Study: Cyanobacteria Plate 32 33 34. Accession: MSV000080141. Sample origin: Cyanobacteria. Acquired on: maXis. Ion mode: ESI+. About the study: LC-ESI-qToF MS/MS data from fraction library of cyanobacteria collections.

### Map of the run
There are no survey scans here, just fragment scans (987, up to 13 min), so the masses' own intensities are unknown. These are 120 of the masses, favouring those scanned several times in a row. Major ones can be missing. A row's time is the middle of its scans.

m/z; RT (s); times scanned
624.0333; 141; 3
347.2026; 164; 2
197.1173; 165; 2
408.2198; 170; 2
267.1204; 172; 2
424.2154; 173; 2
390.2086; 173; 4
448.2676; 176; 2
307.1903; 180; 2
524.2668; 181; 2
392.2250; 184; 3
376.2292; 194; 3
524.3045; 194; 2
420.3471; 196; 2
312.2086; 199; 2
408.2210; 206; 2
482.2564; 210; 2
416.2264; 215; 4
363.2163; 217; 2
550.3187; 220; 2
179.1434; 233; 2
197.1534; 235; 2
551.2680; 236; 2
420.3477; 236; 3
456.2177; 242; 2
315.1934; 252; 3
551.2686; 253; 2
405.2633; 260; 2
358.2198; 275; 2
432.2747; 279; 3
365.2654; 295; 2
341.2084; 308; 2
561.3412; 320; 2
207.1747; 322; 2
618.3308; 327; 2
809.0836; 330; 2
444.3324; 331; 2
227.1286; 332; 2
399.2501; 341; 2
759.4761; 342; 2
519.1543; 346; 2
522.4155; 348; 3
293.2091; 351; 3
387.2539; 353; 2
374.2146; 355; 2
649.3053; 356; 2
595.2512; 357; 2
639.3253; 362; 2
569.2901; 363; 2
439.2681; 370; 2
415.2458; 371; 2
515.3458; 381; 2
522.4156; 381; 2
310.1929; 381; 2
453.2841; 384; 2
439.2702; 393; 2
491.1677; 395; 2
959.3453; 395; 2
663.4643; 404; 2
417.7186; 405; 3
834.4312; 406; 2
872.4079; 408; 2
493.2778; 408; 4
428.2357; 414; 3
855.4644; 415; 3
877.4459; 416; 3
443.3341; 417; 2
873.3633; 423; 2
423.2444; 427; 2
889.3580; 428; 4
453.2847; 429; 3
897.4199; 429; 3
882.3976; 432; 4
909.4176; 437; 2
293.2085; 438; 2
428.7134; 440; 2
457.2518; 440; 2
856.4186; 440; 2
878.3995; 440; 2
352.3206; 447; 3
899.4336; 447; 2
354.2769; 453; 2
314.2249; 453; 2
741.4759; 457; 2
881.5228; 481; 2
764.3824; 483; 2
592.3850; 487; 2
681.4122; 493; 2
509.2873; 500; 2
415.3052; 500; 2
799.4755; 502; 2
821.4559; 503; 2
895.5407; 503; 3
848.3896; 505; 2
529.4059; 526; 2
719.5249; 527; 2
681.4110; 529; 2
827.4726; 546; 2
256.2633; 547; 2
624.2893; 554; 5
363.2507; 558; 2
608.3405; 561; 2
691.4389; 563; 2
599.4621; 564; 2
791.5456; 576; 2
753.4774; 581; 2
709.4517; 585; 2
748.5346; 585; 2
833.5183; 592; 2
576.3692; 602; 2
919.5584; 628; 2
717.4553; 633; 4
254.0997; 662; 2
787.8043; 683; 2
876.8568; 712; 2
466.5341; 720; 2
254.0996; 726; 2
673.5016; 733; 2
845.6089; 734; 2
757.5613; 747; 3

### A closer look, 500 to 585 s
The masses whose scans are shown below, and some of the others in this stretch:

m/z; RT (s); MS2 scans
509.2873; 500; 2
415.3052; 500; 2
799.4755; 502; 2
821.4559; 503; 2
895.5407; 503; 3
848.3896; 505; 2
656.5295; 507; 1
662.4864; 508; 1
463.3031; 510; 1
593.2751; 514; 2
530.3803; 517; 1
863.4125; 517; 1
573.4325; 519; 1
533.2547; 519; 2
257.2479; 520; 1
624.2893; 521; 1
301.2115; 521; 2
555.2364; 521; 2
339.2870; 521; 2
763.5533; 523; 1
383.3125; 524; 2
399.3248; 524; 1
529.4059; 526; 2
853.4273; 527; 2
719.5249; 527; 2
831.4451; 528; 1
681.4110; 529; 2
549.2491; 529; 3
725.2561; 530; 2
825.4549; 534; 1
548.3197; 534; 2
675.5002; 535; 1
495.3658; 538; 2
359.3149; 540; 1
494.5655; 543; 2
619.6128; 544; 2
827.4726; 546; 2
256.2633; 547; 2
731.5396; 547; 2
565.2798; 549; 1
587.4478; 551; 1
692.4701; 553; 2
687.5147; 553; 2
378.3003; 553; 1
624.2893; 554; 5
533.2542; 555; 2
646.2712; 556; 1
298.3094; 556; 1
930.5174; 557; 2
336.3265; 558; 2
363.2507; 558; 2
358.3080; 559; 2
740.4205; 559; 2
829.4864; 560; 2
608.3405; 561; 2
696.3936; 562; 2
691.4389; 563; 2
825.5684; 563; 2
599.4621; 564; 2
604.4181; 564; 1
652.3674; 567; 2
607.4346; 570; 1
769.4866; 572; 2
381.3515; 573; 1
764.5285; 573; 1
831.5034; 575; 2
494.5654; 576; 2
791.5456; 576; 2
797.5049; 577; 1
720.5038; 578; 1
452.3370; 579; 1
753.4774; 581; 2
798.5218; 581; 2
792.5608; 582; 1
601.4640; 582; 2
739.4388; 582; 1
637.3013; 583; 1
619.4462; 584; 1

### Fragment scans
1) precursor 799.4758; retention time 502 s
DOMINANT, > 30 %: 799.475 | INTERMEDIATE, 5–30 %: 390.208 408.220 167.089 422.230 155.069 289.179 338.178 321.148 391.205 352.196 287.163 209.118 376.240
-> Unknown.

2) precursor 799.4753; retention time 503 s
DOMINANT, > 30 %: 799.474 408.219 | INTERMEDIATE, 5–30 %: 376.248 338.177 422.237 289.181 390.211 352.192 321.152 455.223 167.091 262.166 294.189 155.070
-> Unassigned.

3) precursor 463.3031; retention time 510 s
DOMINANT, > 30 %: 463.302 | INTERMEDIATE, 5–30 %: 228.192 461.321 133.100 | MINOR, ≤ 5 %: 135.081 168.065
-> Best ion formula, uncertain: C25H44NaO6+. Another ion of the same compound would help confirm this.

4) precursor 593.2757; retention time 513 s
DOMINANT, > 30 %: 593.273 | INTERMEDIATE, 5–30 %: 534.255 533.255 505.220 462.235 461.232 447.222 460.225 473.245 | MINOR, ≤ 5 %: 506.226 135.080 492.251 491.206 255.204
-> Best ion formula, uncertain: C35H37N4O5+.
Assigned peaks:
- 135.080 = C9H11O+
- 491.206 = C30H27N4O3+
- 505.220 = C31H29N4O3+ (C4H8O2 lost)
- 533.255 = C33H33N4O3+ (C2H4O2 lost)
- 534.255 = C34H34N2O4+•
- 593.273 = precursor

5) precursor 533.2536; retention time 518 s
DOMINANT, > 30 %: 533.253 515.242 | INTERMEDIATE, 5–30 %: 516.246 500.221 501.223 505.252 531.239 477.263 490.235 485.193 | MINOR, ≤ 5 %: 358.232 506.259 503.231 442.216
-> Best ion formula, uncertain: C33H33N4O3+.
Assigned peaks:
- 442.216 = C32H28NO+ (CH5N3O2 lost)
- 477.263 = C31H33N4O+ (C2O2 lost)
- 500.221 = C32H28N4O2+•
- 515.242 = C33H31N4O2+ (H2O lost)
- 533.253 = precursor

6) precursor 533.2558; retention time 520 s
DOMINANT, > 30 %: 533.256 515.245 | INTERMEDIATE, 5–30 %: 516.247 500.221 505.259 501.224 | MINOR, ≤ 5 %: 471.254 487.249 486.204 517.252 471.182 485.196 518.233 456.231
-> Likely formula C33H32N4O3 ([M+H]+, ion C33H33N4O3+). Likely class: Tetrapyrroles and derivatives.
Assigned peaks:
- 471.182 = C30H23N4O2+
- 471.254 = C32H31N4+ (CH2O3 lost)
- 485.196 = C31H25N4O2+
- 487.249 = C32H31N4O+ (CH2O2 lost)
- 500.221 = C32H28N4O2+•
- 505.259 = C32H33N4O2+ (CO lost)
- 515.245 = C33H31N4O2+ (H2O lost)
- 533.256 = precursor

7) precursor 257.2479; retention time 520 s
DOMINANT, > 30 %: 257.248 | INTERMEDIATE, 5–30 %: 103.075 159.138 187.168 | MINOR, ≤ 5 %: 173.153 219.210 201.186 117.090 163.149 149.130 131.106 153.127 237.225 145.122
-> Best ion formula, uncertain: C16H33O2+.

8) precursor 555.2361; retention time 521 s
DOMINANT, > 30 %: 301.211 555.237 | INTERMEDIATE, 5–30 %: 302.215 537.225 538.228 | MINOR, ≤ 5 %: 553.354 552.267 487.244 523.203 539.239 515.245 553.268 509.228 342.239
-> Appears at about the same time as scan 6, and together they fit one molecule, C33H32N4O3, as [M+H]+ there and [M+Na]+ here. So this ion is probably C33H32N4NaO3+.

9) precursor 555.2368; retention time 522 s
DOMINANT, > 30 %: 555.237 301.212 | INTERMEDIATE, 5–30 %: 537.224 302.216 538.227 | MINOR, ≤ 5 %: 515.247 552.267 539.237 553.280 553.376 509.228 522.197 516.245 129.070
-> Comes out with scan 6, and together they fit one molecule, C33H32N4O3, as [M+H]+ there and [M+Na]+ here. So this ion is probably C33H32N4NaO3+.

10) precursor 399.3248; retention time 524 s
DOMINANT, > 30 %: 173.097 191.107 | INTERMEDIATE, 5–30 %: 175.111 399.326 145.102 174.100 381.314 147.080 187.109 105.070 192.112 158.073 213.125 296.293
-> Tentatively CC(C)CCCC(C)C1CCC2C3=C(CCC21C)C1(C)CCC(O)CC1=CC3=O or a related isomer (C27H42O2, [M+H]+). Likely class: Steroids and steroid derivatives.
Possible structures for C27H42O2 [M+H]+ (probability):
- CC(C)CCCC(C)C1CCC2C3=C(CCC21C)C1(C)CCC(O)CC1=CC3=O, p=0.44
- CC1=C(C=CC2=CCCC3(C)C2CCC3C(C)CCCC(C)C)CC(O)CC1=O, p=0.07
- not listed, p=0.49
Assigned peaks:
- 105.070 = C8H9+
- 145.102 = C11H13+
- 147.080 = C10H11O+
- 173.097 = C12H13O+
- 175.111 = C12H15O+
- 191.107 = C12H15O2+
- 381.314 = C27H41O+ (H2O lost)
- 399.326 = precursor

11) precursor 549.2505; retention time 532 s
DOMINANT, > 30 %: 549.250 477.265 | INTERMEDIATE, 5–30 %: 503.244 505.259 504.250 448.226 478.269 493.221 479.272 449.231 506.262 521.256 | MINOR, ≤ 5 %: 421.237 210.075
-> Likely formula C33H32N4O4 ([M+H]+, ion C33H33N4O4+). Likely class: Tetrapyrroles and derivatives.
Possible structures for C33H32N4O4 [M+H]+ (probability):
- C=Cc1c(C)c2cc3nc4c5c6nc(cc7[nH]c(cc1[nH]2)c(C)c7CC)C(C)=C6C(=O)OC5(O)C(=O)CCC4C3C, p=0.10
- C=CC1=C(C)c2cc3[nH]c(c4c5[nH]c(cc6nc(cc1n2)C(C)=C6CC)c(C)c5C(=O)OC4=O)C(CCC=O)C3C (in silico), p=0.09
- not listed, p=0.81
Assigned peaks:
- 448.226 = C31H30NO2+
- 477.265 = C31H33N4O+ (C2O3 lost)
- 493.221 = C30H29N4O3+ (C3H4O lost)
- 503.244 = C32H31N4O2+ (CH2O2 lost)
- 504.250 = C32H32N4O2+•
- 505.259 = C32H33N4O2+ (CO2 lost)
- 521.256 = C32H33N4O3+ (CO lost)
- 549.250 = precursor

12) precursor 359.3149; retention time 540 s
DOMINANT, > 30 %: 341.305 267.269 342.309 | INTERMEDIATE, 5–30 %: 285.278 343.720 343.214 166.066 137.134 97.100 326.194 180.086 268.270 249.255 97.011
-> Tentatively the lipid MG 18:0 (C21H42O4, [M+H]+). This scan alone may not settle the call.
Assigned peaks:
- 97.100 = C7H13+
- 267.269 = C18H35O+ (C3H8O3 lost)
- 285.278 = C18H37O2+ (C3H6O2 lost)
- 341.305 = C21H41O3+ (H2O lost)

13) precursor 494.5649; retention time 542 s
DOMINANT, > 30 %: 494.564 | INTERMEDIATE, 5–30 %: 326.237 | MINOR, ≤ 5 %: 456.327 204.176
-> Best ion formula, uncertain: C34H72N+. This scan alone may not settle the call.

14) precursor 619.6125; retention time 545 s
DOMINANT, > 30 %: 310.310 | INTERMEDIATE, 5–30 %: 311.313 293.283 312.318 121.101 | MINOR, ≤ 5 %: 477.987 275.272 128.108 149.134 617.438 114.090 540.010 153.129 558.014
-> Ion formula C40H79N2O2+; adduct and structure open.
Assigned peaks:
- 121.101 = C9H13+
- 293.283 = C20H37O+
- 310.310 = C20H40NO+

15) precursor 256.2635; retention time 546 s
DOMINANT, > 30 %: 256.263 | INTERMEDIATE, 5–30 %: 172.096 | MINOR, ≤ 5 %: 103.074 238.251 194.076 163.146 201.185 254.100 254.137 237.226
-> Best ion formula, uncertain: C16H34NO+.

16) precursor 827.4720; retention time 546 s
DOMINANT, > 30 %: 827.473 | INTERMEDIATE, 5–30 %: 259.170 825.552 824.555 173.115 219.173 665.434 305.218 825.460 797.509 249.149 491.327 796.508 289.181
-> No annotation.

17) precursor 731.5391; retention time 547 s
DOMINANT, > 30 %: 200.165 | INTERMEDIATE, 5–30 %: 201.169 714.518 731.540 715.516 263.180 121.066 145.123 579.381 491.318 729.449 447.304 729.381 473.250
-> Small ions: 145.123 C8H17O2+, 121.066 C8H9O+.

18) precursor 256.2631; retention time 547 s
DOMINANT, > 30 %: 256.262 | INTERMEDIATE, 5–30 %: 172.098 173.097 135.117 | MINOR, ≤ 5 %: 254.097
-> Best ion formula, uncertain: C16H34NO+.

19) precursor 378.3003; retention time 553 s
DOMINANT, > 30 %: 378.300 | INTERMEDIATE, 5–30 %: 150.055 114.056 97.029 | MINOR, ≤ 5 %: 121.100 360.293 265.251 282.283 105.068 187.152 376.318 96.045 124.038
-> Ion formula C23H40NO3+; adduct and structure open. This scan alone may not settle the call.

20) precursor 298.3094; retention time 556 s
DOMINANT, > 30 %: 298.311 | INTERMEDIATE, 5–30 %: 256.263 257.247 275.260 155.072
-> Likely formula C19H39NO ([M+H]+, ion C19H40NO+).

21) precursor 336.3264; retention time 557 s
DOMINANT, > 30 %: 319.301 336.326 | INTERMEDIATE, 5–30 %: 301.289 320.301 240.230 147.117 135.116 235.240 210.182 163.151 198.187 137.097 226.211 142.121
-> Best ion formula, uncertain: C22H42NO+.
Assigned peaks:
- 135.116 = C10H15+
- 137.097 = C9H13O+
- 142.121 = C8H16NO+
- 147.117 = C11H15+
- 240.230 = C15H30NO+ (C7H12 lost)
- 301.289 = C22H37+ (H2O + NH3 lost)
- 319.301 = C22H39O+ (NH3 lost)
- 336.326 = precursor

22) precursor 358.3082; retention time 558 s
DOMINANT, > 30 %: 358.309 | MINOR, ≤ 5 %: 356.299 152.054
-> Best ion formula, uncertain: C22H41NNaO+. Another ion of the same compound would help confirm this.

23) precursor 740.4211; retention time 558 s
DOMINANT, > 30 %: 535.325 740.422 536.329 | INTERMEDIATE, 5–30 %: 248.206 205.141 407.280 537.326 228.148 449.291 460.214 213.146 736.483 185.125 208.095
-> Best formula C41H51F2N9O2 as [M+H]+; not identified further.
Assigned peaks:
- 449.291 = C27H37N4O2+
- 740.422 = precursor

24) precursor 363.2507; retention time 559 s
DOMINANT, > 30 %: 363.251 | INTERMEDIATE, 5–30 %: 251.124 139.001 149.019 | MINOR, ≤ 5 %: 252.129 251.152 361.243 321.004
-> Ion formula C20H36NaO4+; adduct and structure open. This scan alone may not settle the call.
Possible structures for C20H36O4 [M+Na]+ (probability):
- Bis(2-ethylhexyl), CCCCC(CC)COC(=O)C=CC(=O)OCC(CC)CCCC, p=0.29
- not listed, p=0.71
Assigned peaks:
- 139.001 = C4H4NaO4+
- 251.124 = C12H20NaO4+
- 363.251 = precursor

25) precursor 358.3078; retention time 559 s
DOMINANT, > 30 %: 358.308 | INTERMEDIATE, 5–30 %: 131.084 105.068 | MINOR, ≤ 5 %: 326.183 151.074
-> Best ion formula, uncertain: C22H41NNaO+. Another ion of the same compound would help confirm this.
Assigned peaks:
- 131.084 = C10H11+
- 358.308 = precursor

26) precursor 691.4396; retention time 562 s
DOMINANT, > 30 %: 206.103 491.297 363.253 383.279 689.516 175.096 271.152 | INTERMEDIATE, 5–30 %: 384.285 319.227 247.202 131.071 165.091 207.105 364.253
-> Unassigned.

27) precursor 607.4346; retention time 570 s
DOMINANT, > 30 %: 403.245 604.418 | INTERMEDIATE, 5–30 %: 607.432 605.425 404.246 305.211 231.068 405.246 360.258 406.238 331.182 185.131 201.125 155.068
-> Likely formula C39H58O5 ([M+H]+, ion C39H59O5+). Likely class: Glycerolipids. This scan alone may not settle the call.
Assigned peaks:
- 305.211 = C19H29O3+
- 403.245 = C24H35O5+

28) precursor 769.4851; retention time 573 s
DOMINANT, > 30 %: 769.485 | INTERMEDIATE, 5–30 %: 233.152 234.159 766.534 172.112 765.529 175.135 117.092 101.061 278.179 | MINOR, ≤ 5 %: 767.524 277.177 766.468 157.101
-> Small ions: 172.112 C12H14N+, 157.101 C12H13+.

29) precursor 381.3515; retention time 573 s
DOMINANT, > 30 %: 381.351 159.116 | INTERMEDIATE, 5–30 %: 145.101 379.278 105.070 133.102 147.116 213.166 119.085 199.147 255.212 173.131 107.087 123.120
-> Best ion formula, uncertain: C28H45+.
Possible structures for C28H44 [M+H]+ (probability):
- CC(C)C(C)C=CC(C)C1CCC2C3=CCC4CC=CCC4(C)C3CCC21C, p=0.15
- C=C(CCC(C)C1CCC2C3CC=C4C=CCCC4(C)C3CCC12C)C(C)C, p=0.10
- CC=C(CCC(C)C12CCCC1C1CC=C3C=CCCC3(C)C1CC2)C(C)C, p=0.05
- not listed, p=0.70
Assigned peaks:
- 105.070 = C8H9+
- 119.085 = C9H11+
- 133.102 = C10H13+
- 145.101 = C11H13+
- 147.116 = C11H15+
- 159.116 = C12H15+
- 173.131 = C13H17+
- 199.147 = C15H19+
- 255.212 = C19H27+
- 381.351 = precursor

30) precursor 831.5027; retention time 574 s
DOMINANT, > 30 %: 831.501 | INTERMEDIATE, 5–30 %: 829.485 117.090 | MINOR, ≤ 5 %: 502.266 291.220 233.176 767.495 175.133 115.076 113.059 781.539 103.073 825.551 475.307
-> Small ions: 115.076 C6H11O2+.

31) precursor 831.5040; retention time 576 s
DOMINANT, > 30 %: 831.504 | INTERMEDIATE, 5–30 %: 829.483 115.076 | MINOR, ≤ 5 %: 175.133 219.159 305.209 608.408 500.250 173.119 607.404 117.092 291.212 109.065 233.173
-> Small ions: 117.092 C6H13O2+, 115.076 C6H11O2+.

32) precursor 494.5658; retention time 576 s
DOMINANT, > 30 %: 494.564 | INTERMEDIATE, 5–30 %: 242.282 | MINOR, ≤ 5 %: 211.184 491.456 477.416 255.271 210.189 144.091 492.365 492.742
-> Best ion formula, uncertain: C34H72N+.

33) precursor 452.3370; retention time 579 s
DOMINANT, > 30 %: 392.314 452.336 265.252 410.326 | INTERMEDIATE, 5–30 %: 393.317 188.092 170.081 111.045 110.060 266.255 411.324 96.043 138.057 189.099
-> Best ion formula, uncertain: C26H46NO5+.
Assigned peaks:
- 96.043 = C5H6NO+
- 110.060 = C6H8NO+
- 170.081 = C8H12NO3+
- 188.092 = C8H14NO4+
- 265.252 = C18H33O+
- 392.314 = C24H42NO3+ (C2H4O2 lost)
- 410.326 = C24H44NO4+ (C2H2O lost)
- 452.336 = precursor

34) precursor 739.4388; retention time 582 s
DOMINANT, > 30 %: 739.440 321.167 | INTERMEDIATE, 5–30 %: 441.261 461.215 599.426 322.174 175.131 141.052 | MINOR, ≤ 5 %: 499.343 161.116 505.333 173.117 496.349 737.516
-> Best ion formula, uncertain: C41H64NaO10+.
Assigned peaks:
- 141.052 = C5H10NaO3+
- 173.117 = C9H17O3+
- 321.167 = C16H26NaO5+
- 496.349 = C30H49NaO4+•
- 499.343 = C31H47O5+
- 599.426 = C35H60NaO6+
- 739.440 = precursor

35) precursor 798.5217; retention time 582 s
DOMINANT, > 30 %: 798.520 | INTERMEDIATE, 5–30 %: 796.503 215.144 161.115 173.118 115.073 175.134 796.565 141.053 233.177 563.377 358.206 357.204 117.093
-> No annotation.

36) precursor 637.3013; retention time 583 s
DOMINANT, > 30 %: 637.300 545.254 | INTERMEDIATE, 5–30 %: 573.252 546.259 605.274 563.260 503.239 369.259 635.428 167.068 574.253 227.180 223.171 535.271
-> Likely formula C37H40N4O6 ([M+H]+, ion C37H41N4O6+). Likely class: Tetrapyrroles and derivatives. This scan alone may not settle the call.
Possible structures for C37H40N4O6 [M+H]+ (probability):
- C=Cc1c(C)c2cc3[nH]c(cc4nc(c(CC(=O)OC)c5nc(cc1[nH]2)C(C)=C5C(=O)OC)C(CCC(=O)OC)C4C)c(C)c3C=C, p=0.30
- C=Cc1cc2cc3[nH]c(cc4nc(cc5nc(cc1[nH]2)C(C)=C5CCC(=O)OC)C(CCC(=O)OC)=C4C)c(C)c3CCC(=O)OC, p=0.03
- not listed, p=0.67
Assigned peaks:
- 167.068 = C7H9N3O2+•
- 227.180 = C17H23+
- 369.259 = C28H33+
- 535.271 = C33H35N4O3+
- 545.254 = C34H33N4O3+ (C3H8O3 lost)
- 573.252 = C35H33N4O4+
- 605.274 = C36H37N4O5+ (CH4O lost)
- 637.300 = precursor

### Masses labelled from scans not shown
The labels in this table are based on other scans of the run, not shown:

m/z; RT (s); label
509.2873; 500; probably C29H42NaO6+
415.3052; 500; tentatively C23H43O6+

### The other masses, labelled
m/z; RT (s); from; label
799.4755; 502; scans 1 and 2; no label
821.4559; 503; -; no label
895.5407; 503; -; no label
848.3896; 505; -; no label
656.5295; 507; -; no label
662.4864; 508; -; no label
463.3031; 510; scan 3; tentatively C25H44NaO6+
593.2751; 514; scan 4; tentatively C35H37N4O5+
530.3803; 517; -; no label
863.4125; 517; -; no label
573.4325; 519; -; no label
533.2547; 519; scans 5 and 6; probably C33H32N4O3 [M+H]+
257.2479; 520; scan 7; tentatively C16H33O2+
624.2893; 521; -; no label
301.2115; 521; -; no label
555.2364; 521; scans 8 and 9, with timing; probably [M+Na]+ of the molecule that gives 533.2547 (C33H32N4O3)
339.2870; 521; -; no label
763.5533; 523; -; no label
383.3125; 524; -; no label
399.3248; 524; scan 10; tentatively CC(C)CCCC(C)C1CCC2C3=C(CCC21C)C1(C)CCC(O)CC1=CC3=O or an isomer, C27H42O2 [M+H]+
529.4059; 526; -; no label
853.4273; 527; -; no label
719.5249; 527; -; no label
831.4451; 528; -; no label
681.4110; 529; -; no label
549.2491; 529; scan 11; probably C33H32N4O4 [M+H]+
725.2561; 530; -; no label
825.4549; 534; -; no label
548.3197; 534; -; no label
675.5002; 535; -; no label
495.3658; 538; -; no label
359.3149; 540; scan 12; tentatively MG 18:0, C21H42O4 [M+H]+
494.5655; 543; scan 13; tentatively C34H72N+
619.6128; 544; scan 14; C40H79N2O2+
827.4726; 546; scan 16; no label
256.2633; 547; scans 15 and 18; tentatively C16H34NO+
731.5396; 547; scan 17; no label
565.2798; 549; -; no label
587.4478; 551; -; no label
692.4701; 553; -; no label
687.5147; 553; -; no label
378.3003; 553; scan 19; probably C23H40NO3+
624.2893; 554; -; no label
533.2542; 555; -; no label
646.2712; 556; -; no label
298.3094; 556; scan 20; probably C19H39NO [M+H]+
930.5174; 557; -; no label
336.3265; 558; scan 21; tentatively C22H42NO+
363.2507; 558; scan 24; probably C20H36NaO4+
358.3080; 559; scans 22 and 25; tentatively C22H41NNaO+
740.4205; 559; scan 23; probably C41H51F2N9O2 [M+H]+
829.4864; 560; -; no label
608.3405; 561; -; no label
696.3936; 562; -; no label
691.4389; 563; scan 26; no label
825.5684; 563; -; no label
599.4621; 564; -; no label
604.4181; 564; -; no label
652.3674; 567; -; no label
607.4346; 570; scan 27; probably C39H58O5 [M+H]+
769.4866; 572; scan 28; no label
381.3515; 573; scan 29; tentatively C28H45+
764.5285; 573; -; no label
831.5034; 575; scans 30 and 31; no label
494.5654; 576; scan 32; tentatively C34H72N+
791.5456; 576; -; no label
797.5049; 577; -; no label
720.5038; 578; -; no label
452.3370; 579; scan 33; tentatively C26H46NO5+
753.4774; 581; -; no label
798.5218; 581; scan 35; no label
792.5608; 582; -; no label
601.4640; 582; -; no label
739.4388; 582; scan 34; tentatively C41H64NaO10+
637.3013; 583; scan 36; probably C37H40N4O6 [M+H]+
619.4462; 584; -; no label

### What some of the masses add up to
- At 519 s, 2 masses probably come from one molecule, C33H32N4O3: 533.2547 [M+H]+ and 555.2364 [M+Na]+.